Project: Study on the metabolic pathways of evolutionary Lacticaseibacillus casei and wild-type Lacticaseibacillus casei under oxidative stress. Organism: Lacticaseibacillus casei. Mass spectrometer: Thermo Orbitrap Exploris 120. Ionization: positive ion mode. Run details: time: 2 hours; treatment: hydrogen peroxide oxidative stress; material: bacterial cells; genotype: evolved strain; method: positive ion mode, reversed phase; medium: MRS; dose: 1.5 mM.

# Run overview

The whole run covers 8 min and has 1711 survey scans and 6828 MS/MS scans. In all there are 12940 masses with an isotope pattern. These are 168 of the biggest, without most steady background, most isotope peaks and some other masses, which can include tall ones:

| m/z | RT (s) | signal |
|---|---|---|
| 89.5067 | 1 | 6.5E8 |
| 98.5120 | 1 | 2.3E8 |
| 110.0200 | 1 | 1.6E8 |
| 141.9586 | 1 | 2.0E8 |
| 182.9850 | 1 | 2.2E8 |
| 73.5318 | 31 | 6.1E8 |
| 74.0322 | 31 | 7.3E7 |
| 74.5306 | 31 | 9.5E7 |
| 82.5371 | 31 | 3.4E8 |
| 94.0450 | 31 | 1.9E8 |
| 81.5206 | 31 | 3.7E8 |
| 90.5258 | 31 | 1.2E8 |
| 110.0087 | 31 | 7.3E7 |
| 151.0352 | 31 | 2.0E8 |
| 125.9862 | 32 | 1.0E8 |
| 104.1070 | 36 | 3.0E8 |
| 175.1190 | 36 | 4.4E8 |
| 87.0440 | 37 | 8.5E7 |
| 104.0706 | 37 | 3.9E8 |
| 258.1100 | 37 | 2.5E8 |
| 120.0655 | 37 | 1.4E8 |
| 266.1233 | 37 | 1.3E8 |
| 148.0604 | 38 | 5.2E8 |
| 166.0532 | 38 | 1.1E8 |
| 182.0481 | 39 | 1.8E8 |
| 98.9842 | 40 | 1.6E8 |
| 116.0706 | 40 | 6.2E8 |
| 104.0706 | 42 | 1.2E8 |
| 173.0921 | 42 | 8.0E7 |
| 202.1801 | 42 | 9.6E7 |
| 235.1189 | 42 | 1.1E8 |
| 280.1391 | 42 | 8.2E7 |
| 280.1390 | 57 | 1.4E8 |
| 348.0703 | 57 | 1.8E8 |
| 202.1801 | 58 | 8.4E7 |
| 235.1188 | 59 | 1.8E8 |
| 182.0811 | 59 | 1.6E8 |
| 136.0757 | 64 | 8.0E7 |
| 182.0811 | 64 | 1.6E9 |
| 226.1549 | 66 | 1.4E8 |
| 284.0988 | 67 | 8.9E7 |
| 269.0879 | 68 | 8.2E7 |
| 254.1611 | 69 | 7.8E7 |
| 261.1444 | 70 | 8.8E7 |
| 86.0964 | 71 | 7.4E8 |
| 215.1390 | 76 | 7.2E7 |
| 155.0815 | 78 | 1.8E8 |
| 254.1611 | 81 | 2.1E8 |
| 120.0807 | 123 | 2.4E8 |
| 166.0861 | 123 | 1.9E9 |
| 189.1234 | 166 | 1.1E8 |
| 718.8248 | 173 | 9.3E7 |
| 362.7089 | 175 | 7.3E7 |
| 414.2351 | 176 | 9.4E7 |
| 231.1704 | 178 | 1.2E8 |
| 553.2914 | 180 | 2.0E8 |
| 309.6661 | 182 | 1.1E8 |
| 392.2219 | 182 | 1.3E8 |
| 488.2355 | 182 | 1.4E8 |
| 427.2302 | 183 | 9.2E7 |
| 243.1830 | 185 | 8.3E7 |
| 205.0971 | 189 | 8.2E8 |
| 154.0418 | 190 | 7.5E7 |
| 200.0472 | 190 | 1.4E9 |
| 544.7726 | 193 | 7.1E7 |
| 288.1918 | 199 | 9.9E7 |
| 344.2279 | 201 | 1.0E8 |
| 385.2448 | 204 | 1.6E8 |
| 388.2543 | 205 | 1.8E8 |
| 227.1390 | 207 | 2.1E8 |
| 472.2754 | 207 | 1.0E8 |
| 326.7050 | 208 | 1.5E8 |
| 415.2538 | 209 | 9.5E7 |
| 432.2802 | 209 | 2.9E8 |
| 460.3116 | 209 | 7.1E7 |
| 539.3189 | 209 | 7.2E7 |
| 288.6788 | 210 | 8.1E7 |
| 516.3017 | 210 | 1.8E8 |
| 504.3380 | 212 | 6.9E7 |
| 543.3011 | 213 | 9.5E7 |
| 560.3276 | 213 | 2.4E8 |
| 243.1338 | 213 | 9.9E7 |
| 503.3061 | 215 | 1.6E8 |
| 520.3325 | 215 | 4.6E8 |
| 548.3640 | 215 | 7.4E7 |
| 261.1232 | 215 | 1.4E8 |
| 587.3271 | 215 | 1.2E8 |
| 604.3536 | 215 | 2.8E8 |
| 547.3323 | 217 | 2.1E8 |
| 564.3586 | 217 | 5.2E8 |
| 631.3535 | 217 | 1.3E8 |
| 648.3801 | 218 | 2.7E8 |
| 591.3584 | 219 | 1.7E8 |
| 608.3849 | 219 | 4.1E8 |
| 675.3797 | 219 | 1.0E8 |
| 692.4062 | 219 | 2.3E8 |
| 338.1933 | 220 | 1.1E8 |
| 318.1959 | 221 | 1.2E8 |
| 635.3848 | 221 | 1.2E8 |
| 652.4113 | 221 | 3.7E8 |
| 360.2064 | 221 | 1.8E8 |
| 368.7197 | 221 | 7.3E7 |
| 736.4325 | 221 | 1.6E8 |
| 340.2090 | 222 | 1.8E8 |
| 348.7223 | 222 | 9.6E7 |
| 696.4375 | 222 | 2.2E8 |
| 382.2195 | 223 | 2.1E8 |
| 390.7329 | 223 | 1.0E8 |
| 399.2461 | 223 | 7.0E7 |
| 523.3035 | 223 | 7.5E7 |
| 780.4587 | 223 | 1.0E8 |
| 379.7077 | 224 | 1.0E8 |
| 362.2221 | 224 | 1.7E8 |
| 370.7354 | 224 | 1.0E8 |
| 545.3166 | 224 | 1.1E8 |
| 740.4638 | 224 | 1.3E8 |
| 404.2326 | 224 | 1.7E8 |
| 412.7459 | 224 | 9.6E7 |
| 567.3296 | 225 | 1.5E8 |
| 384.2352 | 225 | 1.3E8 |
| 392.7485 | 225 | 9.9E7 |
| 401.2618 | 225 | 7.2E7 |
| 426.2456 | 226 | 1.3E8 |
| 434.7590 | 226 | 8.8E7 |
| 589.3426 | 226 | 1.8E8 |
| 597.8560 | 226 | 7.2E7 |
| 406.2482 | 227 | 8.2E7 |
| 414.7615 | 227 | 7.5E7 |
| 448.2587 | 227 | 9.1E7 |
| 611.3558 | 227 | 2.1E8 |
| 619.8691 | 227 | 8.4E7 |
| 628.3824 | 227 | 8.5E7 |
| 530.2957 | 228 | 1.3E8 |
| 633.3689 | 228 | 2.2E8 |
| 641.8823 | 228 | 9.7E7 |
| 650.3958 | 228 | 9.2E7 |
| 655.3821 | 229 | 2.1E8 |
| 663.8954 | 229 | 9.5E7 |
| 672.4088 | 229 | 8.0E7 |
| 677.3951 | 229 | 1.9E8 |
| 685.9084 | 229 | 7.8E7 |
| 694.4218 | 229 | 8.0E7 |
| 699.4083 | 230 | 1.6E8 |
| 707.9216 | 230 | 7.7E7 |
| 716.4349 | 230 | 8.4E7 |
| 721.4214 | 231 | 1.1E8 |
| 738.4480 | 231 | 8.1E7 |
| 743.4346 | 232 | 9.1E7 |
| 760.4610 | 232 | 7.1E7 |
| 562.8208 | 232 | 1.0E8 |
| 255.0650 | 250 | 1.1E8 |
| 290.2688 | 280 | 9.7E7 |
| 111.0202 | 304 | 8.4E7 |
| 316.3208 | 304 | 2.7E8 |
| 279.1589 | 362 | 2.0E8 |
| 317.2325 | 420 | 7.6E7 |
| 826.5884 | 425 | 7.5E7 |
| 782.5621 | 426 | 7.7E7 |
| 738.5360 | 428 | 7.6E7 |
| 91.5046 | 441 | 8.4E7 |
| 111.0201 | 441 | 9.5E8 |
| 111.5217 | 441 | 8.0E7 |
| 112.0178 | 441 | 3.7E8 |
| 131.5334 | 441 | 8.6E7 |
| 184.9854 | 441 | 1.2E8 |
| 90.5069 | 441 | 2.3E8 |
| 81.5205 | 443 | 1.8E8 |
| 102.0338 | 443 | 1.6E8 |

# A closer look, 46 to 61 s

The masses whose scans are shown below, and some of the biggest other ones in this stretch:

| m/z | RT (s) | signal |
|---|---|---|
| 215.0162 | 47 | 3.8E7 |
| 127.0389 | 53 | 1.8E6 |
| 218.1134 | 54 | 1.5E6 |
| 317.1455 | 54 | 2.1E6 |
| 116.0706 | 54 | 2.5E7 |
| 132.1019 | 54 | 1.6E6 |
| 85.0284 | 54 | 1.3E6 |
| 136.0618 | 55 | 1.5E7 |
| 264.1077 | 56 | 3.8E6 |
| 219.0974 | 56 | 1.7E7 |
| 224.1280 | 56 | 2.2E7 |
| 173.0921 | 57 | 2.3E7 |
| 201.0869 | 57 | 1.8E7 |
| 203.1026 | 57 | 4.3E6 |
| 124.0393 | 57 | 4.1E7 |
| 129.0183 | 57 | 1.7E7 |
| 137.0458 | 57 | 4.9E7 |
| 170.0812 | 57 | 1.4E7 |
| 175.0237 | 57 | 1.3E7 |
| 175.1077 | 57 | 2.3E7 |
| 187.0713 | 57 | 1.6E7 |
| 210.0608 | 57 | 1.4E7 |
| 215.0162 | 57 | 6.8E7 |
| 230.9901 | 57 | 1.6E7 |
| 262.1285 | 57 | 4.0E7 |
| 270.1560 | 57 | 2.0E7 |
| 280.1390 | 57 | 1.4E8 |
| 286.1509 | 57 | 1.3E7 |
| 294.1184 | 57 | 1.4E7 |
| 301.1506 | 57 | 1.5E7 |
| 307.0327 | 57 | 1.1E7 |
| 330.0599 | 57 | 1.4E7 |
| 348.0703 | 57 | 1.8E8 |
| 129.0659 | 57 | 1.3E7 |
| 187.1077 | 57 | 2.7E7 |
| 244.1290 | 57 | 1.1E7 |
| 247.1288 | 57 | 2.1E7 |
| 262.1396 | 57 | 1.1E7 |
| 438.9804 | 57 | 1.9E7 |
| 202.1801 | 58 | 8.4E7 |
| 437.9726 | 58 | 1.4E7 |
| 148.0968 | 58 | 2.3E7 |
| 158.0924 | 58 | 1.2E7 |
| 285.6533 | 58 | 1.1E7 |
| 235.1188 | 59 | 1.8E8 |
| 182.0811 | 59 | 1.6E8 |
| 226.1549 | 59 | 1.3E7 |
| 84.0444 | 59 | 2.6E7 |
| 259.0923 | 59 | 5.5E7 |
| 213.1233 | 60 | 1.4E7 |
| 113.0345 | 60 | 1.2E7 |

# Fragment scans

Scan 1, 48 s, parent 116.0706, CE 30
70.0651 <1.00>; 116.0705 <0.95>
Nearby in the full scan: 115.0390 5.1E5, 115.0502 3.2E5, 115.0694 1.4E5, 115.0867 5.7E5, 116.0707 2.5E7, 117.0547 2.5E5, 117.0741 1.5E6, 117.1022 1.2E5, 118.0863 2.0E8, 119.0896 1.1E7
Composition C5H10NO2+; not identified further. May be an in-source fragment. Estimated probability 1.00.
Peak assignments:
116.0705 C5H10NO2+ precursor
70.0651 C4H8N+ (loss of CH2O2)

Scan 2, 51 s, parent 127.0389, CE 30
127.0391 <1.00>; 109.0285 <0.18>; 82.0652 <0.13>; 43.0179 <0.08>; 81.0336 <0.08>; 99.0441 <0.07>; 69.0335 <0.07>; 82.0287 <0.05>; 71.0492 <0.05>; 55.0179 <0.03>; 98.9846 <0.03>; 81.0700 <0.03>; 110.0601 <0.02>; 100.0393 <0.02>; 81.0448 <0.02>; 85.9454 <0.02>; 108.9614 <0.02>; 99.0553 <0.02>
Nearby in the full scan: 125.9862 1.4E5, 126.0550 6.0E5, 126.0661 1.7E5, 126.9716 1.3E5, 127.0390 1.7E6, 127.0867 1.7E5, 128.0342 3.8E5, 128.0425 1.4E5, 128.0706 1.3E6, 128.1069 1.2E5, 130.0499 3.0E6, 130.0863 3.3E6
Composition C6H7O3+; not identified further. Estimated probability 1.00.
Peak assignments:
127.0391 C6H7O3+ precursor
109.0285 C6H5O2+ (loss of H2O)
99.0441 C5H7O2+ (loss of CO)
81.0336 C5H5O+ (loss of CH2O2)
71.0492 C4H7O+ (loss of C2O2)
69.0335 C4H5O+ (loss of C2H2O2)
55.0179 C3H3O+ (loss of C3H4O2)
43.0179 C2H3O+ (loss of C4H4O2)

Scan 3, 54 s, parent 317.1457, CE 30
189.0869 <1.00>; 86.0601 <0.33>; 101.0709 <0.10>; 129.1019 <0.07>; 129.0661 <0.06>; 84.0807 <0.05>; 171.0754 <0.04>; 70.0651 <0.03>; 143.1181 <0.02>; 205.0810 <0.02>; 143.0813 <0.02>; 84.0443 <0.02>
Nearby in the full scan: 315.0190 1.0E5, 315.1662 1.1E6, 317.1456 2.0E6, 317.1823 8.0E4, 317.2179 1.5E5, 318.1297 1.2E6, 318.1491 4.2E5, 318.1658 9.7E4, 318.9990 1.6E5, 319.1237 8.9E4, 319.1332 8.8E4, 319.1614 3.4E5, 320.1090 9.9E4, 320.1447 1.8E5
Likely formula C12H20N4O6 ([M+H]+, ion C12H21N4O6+). Estimated probability 0.99.
Peak assignments:
189.0869 C7H13N2O4+
171.0754 C7H11N2O3+
129.1019 C6H13N2O+
129.0661 C5H9N2O2+
101.0709 C4H9N2O+
86.0601 C4H8NO+
84.0807 C5H10N+
Possible structures for C12H20N4O6 [M+H]+ (probability):
CC(NC(=O)CN)C(=O)N1CC(O)CC1C(=O)NCC(=O)O (in silico): 16%
none of these: 84%

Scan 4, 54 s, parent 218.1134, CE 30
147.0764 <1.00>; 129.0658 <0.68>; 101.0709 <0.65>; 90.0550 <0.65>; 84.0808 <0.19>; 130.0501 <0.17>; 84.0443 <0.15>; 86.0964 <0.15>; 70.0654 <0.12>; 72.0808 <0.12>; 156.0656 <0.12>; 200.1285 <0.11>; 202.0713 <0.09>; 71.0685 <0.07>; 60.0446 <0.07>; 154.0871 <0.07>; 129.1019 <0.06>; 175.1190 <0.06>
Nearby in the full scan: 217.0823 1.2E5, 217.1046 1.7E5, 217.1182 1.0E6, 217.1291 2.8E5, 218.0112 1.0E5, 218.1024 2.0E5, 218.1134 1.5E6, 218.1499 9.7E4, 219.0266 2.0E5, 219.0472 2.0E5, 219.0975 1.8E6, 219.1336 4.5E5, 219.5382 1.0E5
Likely formula C8H15N3O4 ([M+H]+, ion C8H16N3O4+). Estimated probability 1.00.
Peak assignments:
156.0656 C7H10NO3+ (loss of CH6N2O)
147.0764 C5H11N2O3+ (loss of C3H5NO)
130.0501 C5H8NO3+ (loss of C3H8N2O)
129.1019 C6H13N2O+ (loss of C2H3NO3)
129.0658 C5H9N2O2+ (loss of C3H7NO2)
101.0709 C4H9N2O+
90.0550 C3H8NO2+
86.0964 C5H12N+
84.0808 C5H10N+
84.0443 C4H6NO+
72.0808 C4H10N+
70.0654 C4H8N+
60.0446 C2H6NO+

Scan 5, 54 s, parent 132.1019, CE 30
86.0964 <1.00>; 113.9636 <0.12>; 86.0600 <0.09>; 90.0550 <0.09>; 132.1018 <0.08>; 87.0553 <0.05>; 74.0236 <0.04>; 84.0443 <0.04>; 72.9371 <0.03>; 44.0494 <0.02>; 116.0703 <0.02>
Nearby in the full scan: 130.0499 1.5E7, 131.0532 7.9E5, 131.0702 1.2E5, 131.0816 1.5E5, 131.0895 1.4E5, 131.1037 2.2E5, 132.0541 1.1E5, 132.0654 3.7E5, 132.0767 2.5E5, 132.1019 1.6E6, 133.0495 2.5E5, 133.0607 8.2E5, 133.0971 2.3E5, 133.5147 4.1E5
Composition C6H14NO2+; not identified further. Estimated probability 1.00. Class: Carboxylic acids and derivatives. May be an in-source fragment.
Peak assignments:
132.1018 C6H14NO2+ precursor
90.0550 C3H8NO2+ (loss of C3H6)
86.0964 C5H12N+ (loss of CH2O2)
86.0600 C4H8NO+ (loss of C2H6O)

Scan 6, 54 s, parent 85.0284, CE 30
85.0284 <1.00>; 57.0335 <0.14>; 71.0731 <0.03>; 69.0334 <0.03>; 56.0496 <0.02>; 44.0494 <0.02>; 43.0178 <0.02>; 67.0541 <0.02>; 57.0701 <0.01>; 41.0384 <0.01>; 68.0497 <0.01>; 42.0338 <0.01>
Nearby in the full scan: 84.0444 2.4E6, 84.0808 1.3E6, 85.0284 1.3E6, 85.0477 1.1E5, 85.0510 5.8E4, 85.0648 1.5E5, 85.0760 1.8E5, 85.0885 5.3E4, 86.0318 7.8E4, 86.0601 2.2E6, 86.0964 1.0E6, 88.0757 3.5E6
Likely formula C4H4O2 ([M+H]+, ion C4H5O2+). Estimated probability 0.87.
Peak assignments:
85.0284 C4H5O2+ precursor
57.0335 C3H5O+ (loss of CO)
43.0178 C2H3O+ (loss of C2H2O)
41.0384 C3H5+ (loss of CO2)

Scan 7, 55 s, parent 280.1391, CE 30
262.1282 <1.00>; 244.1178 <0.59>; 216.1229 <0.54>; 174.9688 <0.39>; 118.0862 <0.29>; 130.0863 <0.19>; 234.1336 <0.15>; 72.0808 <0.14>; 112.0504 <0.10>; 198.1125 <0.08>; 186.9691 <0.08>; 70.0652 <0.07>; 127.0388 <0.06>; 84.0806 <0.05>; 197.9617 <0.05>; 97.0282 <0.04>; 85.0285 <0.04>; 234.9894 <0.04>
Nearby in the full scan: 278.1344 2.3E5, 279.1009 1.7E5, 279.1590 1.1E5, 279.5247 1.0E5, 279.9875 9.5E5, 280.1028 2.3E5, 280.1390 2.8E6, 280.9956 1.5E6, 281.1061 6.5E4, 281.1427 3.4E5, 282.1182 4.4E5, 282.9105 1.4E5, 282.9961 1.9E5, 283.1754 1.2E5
Likely formula C11H21NO7 ([M+H]+, ion C11H22NO7+). Estimated probability 0.96.
Peak assignments:
262.1282 C11H20NO6+ (loss of H2O)
244.1178 C11H18NO5+ (loss of 2 H2O)
234.1336 C10H20NO5+ (loss of CH2O2)
216.1229 C10H18NO4+ (loss of CH2O2 + H2O)
198.1125 C10H16NO3+
130.0863 C6H12NO2+
127.0388 C6H7O3+
118.0862 C5H12NO2+
97.0282 C5H5O2+
85.0285 C4H5O2+
84.0806 C5H10N+
72.0808 C4H10N+
70.0652 C4H8N+
Possible structures for C11H21NO7 [M+H]+ (probability):
N-(1-Deoxy-1-fructosyl)valine, CC(C)C(NCC1(O)OC(CO)C(O)C1O)C(=O)O: 15%
CC(C)C(NCC(=O)C(O)C(O)C(O)CO)C(=O)O: 8%
N-(1-deoxy-fructopyranos-1-yl)-valine betaine, CC(C)C(NCC1(O)OCC(O)C(O)C1O)C(=O)O: 7%
none of these: 70%

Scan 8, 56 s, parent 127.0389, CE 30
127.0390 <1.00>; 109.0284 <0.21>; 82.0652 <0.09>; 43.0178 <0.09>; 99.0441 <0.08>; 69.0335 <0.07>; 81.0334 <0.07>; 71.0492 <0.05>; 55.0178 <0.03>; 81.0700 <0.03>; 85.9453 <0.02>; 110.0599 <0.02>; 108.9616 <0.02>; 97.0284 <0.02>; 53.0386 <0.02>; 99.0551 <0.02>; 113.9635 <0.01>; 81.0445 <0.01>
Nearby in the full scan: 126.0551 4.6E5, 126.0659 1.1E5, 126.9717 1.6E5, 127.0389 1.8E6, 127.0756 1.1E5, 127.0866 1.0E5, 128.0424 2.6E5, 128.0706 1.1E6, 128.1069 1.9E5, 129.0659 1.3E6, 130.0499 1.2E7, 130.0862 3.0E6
Composition C6H7O3+; not identified further. May be an in-source fragment. Estimated probability 1.00.
Peak assignments:
127.0390 C6H7O3+ precursor
109.0284 C6H5O2+ (loss of H2O)
99.0441 C5H7O2+ (loss of CO)
97.0284 C5H5O2+ (loss of CH2O)
81.0334 C5H5O+ (loss of CH2O2)
71.0492 C4H7O+ (loss of C2O2)
69.0335 C4H5O+ (loss of C2H2O2)
55.0178 C3H3O+ (loss of C3H4O2)
53.0386 C4H5+ (loss of C2H2O3)
43.0178 C2H3O+ (loss of C4H4O2)

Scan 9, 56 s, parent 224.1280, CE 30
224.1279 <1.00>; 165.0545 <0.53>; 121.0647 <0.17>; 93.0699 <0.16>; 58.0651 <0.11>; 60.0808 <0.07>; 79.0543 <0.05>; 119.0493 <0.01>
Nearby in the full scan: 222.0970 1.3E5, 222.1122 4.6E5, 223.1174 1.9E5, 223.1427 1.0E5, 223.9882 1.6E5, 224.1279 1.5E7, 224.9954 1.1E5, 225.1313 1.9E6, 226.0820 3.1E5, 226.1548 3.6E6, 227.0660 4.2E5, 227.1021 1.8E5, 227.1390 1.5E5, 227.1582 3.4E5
Composition C12H18NO3+; not identified further. Estimated probability 1.00.
Peak assignments:
224.1279 C12H18NO3+ precursor
165.0545 C9H9O3+ (loss of C3H9N)
121.0647 C8H9O+
93.0699 C7H9+
79.0543 C6H7+
60.0808 C3H10N+
58.0651 C3H8N+

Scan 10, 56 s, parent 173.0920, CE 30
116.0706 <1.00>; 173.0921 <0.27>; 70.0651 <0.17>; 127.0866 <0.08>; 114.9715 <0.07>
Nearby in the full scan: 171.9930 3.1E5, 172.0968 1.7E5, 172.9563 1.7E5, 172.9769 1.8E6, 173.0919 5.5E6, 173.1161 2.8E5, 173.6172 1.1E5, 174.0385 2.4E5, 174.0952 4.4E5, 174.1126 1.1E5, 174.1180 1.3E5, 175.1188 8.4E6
Composition C7H13N2O3+; not identified further. Estimated probability 1.00. Class: Carboxylic acids and derivatives. May be an in-source fragment.
Peak assignments:
173.0921 C7H13N2O3+ precursor
127.0866 C6H11N2O+ (loss of CH2O2)
116.0706 C5H10NO2+ (loss of C2H3NO)
70.0651 C4H8N+

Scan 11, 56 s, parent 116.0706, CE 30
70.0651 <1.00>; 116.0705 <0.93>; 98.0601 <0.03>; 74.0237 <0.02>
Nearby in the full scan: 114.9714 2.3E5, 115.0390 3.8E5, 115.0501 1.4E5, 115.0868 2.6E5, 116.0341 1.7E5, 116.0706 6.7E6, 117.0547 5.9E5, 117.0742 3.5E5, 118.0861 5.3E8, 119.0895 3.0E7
Composition C5H10NO2+; not identified further. Estimated probability 1.00. Class: Carboxylic acids and derivatives. May be an in-source fragment.
Peak assignments:
116.0705 C5H10NO2+ precursor
70.0651 C4H8N+ (loss of CH2O2)

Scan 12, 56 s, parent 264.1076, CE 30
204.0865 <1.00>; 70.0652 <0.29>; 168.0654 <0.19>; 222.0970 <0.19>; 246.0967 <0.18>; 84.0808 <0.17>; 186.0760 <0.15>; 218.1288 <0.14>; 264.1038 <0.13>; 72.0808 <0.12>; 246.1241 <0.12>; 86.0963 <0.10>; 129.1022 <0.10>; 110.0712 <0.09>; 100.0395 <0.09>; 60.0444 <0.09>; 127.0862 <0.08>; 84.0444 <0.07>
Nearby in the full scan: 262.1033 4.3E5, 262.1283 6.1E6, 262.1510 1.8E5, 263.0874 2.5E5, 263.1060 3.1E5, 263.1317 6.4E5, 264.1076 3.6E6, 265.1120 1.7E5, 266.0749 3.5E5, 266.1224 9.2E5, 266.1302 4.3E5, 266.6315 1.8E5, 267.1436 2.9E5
Composition C10H18NO7+; not identified further. A better scan would help confirm this. Estimated probability 0.96.
Peak assignments:
246.0967 C10H16NO6+ (loss of H2O)
222.0970 C8H16NO6+ (loss of C2H2O)
204.0865 C8H14NO5+ (loss of C2H4O2)
186.0760 C8H12NO4+ (loss of C2H6O3)
168.0654 C8H10NO3+
100.0395 C4H6NO2+
86.0963 C5H12N+
84.0808 C5H10N+
84.0444 C4H6NO+
72.0808 C4H10N+
70.0652 C4H8N+
60.0444 C2H6NO+

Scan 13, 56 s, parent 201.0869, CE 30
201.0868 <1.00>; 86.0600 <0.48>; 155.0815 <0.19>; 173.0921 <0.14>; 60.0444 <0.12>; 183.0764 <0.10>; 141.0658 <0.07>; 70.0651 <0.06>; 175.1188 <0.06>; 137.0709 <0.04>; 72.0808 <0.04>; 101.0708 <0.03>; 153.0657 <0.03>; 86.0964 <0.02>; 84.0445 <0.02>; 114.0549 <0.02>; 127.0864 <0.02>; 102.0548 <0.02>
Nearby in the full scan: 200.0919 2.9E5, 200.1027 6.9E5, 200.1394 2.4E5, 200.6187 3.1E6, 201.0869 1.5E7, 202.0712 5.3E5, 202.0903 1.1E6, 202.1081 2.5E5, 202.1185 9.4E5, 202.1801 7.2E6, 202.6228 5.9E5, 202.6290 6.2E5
Likely formula C8H12N2O4 ([M+H]+, ion C8H13N2O4+). Estimated probability 0.86. Class: Carboxylic acids and derivatives.
Peak assignments:
201.0868 C8H13N2O4+ precursor
183.0764 C8H11N2O3+ (loss of H2O)
173.0921 C7H13N2O3+ (loss of CO)
155.0815 C7H11N2O2+ (loss of CH2O2)
153.0657 C7H9N2O2+ (loss of CH4O2)
141.0658 C6H9N2O2+ (loss of C2H4O2)
137.0709 C7H9N2O+ (loss of CH2O2 + H2O)
127.0864 C6H11N2O+ (loss of C2H2O3)
114.0549 C5H8NO2+ (loss of C3H5NO2)
101.0708 C4H9N2O+
86.0964 C5H12N+
86.0600 C4H8NO+
84.0445 C4H6NO+
72.0808 C4H10N+
70.0651 C4H8N+
60.0444 C2H6NO+
Possible structures (probability):
O=C1C(CO)N=C(O)C2CC(O)CN12 as [M+H]+: 27%
1-acetyl-3-(hydroxymethyl)-6-methylpiperazine-2,5-dione, CC(=O)N1C(=O)C(CO)NC(=O)C1C as [M+H]+: 4%
Serinyl-Hydroxyproline, NC(CO)C(=O)N1CC(O)CC1C(=O)O as [M+H-H2O]+: 4%
Hydroxyprolyl-Serine, O=C(O)C(CO)NC(=O)C1CC(O)CN1 as [M+H-H2O]+: 3%
none of these: 62%

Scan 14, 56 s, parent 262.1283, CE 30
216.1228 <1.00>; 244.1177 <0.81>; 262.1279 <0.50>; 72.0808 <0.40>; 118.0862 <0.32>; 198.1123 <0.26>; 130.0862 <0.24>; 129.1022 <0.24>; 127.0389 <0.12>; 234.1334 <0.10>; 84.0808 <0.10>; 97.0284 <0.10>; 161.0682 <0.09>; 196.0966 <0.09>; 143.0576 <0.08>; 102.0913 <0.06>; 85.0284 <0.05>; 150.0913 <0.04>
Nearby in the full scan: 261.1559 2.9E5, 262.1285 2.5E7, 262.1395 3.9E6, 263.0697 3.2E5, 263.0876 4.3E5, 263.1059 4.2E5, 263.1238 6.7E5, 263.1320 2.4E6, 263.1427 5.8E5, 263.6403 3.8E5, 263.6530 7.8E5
Appears at about the same time as scan 7, and the two masses fit one molecule, C11H21NO7, as [M+H]+ there and [M+H-H2O]+ here. So this ion is probably C11H20NO6+.
Peak assignments:
262.1279 C11H20NO6+ precursor
244.1177 C11H18NO5+ (loss of H2O)
234.1334 C10H20NO5+ (loss of CO)
216.1228 C10H18NO4+ (loss of CH2O2)
198.1123 C10H16NO3+ (loss of CH2O2 + H2O)
196.0966 C10H14NO3+
130.0862 C6H12NO2+
127.0389 C6H7O3+
118.0862 C5H12NO2+
102.0913 C5H12NO+
97.0284 C5H5O2+
85.0284 C4H5O2+
84.0808 C5H10N+
72.0808 C4H10N+

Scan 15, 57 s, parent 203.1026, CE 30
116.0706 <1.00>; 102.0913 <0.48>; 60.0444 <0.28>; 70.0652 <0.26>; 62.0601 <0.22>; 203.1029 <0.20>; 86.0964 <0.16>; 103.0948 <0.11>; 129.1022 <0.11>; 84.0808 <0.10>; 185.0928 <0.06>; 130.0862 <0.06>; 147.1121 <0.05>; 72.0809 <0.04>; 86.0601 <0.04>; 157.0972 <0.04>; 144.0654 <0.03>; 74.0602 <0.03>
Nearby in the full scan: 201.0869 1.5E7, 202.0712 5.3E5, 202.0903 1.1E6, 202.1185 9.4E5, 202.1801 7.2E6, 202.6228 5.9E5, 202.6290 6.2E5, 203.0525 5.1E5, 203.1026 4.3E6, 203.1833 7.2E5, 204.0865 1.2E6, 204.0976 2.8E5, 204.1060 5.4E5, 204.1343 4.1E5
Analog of H-thr-pro-oh (CC(O)C(N)C(=O)N1CCCC1C(=O)O); mass difference -14.0157, -CH2. Ion C8H15N2O4+, neutral C8H14N2O4. Treat the relationship as a lead only.
Peak assignments:
203.1029 C8H15N2O4+ precursor
185.0928 C8H13N2O3+ (loss of H2O)
157.0972 C7H13N2O2+ (loss of CH2O2)
147.1121 C6H15N2O2+ (loss of C2O2)
144.0654 C6H10NO3+ (loss of C2H5NO)
130.0862 C6H12NO2+ (loss of C2H3NO2)
129.1022 C6H13N2O+ (loss of C2H2O3)
116.0706 C5H10NO2+ (loss of C3H5NO2)
86.0964 C5H12N+
86.0601 C4H8NO+
84.0808 C5H10N+
74.0602 C3H8NO+
72.0809 C4H10N+
70.0652 C4H8N+
60.0444 C2H6NO+

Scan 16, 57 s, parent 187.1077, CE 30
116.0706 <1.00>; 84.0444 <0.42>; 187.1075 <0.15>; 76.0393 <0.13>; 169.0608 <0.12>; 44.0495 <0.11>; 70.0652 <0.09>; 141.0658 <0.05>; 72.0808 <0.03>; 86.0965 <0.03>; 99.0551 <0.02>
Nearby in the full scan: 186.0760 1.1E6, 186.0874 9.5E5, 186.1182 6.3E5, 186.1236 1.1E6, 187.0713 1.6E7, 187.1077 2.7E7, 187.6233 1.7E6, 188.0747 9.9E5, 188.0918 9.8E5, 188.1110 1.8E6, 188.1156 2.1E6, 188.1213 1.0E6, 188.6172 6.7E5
Composition C8H15N2O3+; not identified further. May be an in-source fragment. Estimated probability 1.00.
Peak assignments:
187.1075 C8H15N2O3+ precursor
141.0658 C6H9N2O2+ (loss of C2H6O)
116.0706 C5H10NO2+ (loss of C3H5NO)
84.0444 C4H6NO+
76.0393 C2H6NO2+
70.0652 C4H8N+
44.0495 C2H6N+

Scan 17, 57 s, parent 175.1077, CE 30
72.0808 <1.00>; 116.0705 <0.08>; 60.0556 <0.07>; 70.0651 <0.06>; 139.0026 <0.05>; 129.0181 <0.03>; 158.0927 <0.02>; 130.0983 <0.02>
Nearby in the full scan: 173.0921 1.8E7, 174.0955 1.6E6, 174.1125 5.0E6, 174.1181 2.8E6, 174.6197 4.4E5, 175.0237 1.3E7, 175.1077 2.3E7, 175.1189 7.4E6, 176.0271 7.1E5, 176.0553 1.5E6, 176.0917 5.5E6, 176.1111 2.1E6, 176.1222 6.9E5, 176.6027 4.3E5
Likely formula C7H14N2O3 ([M+H]+, ion C7H15N2O3+). Estimated probability 0.98. Class: Carboxylic acids and derivatives.
Peak assignments:
116.0705 C5H10NO2+ (loss of C2H5NO)
72.0808 C4H10N+
70.0651 C4H8N+
Possible structures for C7H14N2O3 [M+H]+ (probability):
val-gly, CC(C)C(N)C(=O)NCC(=O)O: 27%
Gly-Val, CC(C)C(NC(=O)CN)C(=O)O: 14%
none of these: 59%

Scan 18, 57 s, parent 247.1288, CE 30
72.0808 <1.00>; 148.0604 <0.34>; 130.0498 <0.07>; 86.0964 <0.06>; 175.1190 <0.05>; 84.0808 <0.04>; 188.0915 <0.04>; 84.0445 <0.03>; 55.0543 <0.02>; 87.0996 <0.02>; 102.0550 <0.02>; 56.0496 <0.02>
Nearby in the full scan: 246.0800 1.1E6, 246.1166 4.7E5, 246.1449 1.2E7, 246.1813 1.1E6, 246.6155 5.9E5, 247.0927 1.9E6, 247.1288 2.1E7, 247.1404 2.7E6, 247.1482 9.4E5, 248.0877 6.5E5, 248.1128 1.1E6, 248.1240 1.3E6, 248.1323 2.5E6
[M+H]+, C10H18N2O5, CC(C)C(N)C(=O)NC(CCC(=O)O)C(=O)O, Val-Glu [level 2].
Peak assignments:
148.0604 C5H10NO4+ (piece *NC(CCC(=O)O)C(=O)O)
130.0498 C5H8NO3+
102.0550 C4H8NO2+
84.0445 C4H6NO+
72.0808 C4H10N+ valine immonium
55.0543 C4H7+

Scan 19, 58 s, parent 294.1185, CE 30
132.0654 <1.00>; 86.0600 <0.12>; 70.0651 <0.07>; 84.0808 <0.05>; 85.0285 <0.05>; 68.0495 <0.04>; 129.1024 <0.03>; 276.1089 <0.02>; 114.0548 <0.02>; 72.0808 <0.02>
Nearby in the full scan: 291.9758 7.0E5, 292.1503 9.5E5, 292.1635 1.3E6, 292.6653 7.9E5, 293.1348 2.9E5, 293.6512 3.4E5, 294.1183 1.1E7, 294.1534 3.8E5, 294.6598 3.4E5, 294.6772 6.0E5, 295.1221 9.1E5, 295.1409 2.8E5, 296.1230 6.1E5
Likely formula C11H19NO8 ([M+H]+, ion C11H20NO8+). Estimated probability 0.99.
Peak assignments:
132.0654 C5H10NO3+
86.0600 C4H8NO+
85.0285 C4H5O2+
84.0808 C5H10N+
70.0651 C4H8N+
68.0495 C4H6N+
Possible structures for C11H19NO8 [M+H]+ (probability):
4-Hydroxyproline galactoside, O=C(O)C1CC(OC2OC(CO)C(O)C(O)C2O)CN1: 15%
Galactosyl 4-hydroxyproline, O=C(OC1OC(CO)C(O)C(O)C1O)C1CC(O)CN1: 5%
none of these: 80%

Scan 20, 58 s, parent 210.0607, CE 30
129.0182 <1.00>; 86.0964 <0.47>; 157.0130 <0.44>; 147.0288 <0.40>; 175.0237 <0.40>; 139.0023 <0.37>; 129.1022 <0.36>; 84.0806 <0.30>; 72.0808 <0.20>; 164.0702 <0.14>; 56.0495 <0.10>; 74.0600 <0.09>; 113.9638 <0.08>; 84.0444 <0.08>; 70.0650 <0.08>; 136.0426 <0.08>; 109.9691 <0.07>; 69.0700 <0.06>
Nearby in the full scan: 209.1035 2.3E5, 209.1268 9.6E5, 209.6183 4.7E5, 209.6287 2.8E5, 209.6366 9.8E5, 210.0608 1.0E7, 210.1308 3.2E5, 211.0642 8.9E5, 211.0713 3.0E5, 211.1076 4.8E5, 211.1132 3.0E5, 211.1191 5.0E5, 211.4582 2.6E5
Composition C6H12NO7+; not identified further. Estimated probability 1.00.
Peak assignments:
175.0237 C6H7O6+ (loss of H2O + NH3)
157.0130 C6H5O5+ (loss of 2 H2O + NH3)
147.0288 C5H7O5+ (loss of CH5NO2)
129.0182 C5H5O4+
69.0700 C5H9+

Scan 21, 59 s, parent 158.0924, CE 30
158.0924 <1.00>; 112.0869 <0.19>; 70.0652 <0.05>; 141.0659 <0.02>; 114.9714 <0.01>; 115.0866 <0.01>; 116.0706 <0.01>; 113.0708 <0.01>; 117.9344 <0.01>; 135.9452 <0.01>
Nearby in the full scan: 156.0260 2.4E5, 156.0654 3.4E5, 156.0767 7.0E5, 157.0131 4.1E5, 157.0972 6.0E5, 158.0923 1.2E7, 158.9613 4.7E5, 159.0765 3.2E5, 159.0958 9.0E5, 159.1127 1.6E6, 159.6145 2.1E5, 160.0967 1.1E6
Composition C6H12N3O2+; not identified further. Estimated probability 1.00.
Peak assignments:
158.0924 C6H12N3O2+ precursor
141.0659 C6H9N2O2+ (loss of NH3)
116.0706 C5H10NO2+ (loss of CH2N2)
115.0866 C5H11N2O+ (loss of HNCO)
113.0708 C5H9N2O+ (loss of CH3NO)
112.0869 C5H10N3+ (loss of CH2O2)
70.0652 C4H8N+ (loss of C2H4N2O2)

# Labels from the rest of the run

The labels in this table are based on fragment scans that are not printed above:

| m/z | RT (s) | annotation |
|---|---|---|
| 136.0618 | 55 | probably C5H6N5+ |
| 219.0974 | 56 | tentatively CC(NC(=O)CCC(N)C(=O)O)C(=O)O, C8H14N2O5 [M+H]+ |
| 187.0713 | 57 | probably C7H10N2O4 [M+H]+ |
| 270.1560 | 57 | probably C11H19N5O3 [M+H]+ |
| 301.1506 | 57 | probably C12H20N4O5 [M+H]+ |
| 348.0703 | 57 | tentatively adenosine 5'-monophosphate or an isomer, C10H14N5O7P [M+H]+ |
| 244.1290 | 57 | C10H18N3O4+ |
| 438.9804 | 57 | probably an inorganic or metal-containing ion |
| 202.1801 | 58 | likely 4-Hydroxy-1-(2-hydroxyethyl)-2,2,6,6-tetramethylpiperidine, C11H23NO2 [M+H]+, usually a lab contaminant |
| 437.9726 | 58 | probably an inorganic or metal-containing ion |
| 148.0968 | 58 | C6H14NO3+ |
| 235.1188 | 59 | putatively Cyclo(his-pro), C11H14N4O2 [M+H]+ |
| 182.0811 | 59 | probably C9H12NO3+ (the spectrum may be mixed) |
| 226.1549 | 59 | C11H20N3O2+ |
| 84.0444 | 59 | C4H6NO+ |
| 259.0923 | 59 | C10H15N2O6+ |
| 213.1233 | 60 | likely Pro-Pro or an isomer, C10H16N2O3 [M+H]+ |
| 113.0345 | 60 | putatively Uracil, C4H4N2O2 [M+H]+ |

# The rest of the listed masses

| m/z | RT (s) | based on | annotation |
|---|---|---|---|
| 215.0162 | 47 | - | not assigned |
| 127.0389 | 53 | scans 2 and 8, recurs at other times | C6H7O3+ (perhaps background, or a peak's tail) |
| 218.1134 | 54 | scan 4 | probably C8H15N3O4 [M+H]+ |
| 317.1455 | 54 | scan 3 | probably C12H20N4O6 [M+H]+ |
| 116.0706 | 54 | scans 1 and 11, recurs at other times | C5H10NO2+ (perhaps background, or a peak's tail) |
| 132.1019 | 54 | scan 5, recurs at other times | C6H14NO2+ (perhaps background, or a peak's tail) |
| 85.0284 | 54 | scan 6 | probably C4H4O2 [M+H]+ |
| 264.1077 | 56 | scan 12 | probably C10H18NO7+ |
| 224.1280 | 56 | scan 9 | C12H18NO3+ |
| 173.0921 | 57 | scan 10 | C7H13N2O3+ |
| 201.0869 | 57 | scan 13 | probably C8H12N2O4 [M+H]+ |
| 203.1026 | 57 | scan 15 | C8H15N2O4+ |
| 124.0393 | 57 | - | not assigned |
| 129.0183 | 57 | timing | probably an in-source fragment of the molecule that gives 210.0608 (C6H8O7) |
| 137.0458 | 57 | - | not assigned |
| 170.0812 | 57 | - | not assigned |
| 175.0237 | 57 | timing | probably [M+H-H2O]+ of the molecule that gives 210.0608 (C6H8O7) |
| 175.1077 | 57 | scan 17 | probably C7H14N2O3 [M+H]+ |
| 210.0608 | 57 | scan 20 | C6H12NO7+, which with 215.0162, 230.9901, 175.0237 and 129.0183 fits [M+NH4]+ of C6H8O7 |
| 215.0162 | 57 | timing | probably [M+Na]+ of the molecule that gives 210.0608 (C6H8O7) |
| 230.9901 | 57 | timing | probably [M+K]+ of the molecule that gives 210.0608 (C6H8O7) |
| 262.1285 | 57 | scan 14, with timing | probably [M+H-H2O]+ of the molecule that gives 280.1390 (C11H21NO7) |
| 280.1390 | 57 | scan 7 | probably C11H21NO7 [M+H]+ |
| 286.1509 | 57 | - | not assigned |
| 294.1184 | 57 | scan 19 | probably C11H19NO8 [M+H]+ |
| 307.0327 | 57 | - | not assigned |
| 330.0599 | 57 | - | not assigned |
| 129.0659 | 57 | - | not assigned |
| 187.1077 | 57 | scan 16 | C8H15N2O3+ |
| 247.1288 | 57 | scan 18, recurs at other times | putatively Val-Glu, C10H18N2O5 [M+H]+ (perhaps background, or a peak's tail) |
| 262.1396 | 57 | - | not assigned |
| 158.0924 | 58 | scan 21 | C6H12N3O2+ |
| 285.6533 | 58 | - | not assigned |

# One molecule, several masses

- At 57 s, 2 masses probably come from one molecule, C11H21NO7: 280.1390 [M+H]+ and 262.1285 [M+H-H2O]+.
- At 57 s, 5 masses probably come from one molecule, C6H8O7: 210.0608 [M+NH4]+, 215.0162 [M+Na]+, 230.9901 [M+K]+, 175.0237 [M+H-H2O]+ and 129.0183 fragment.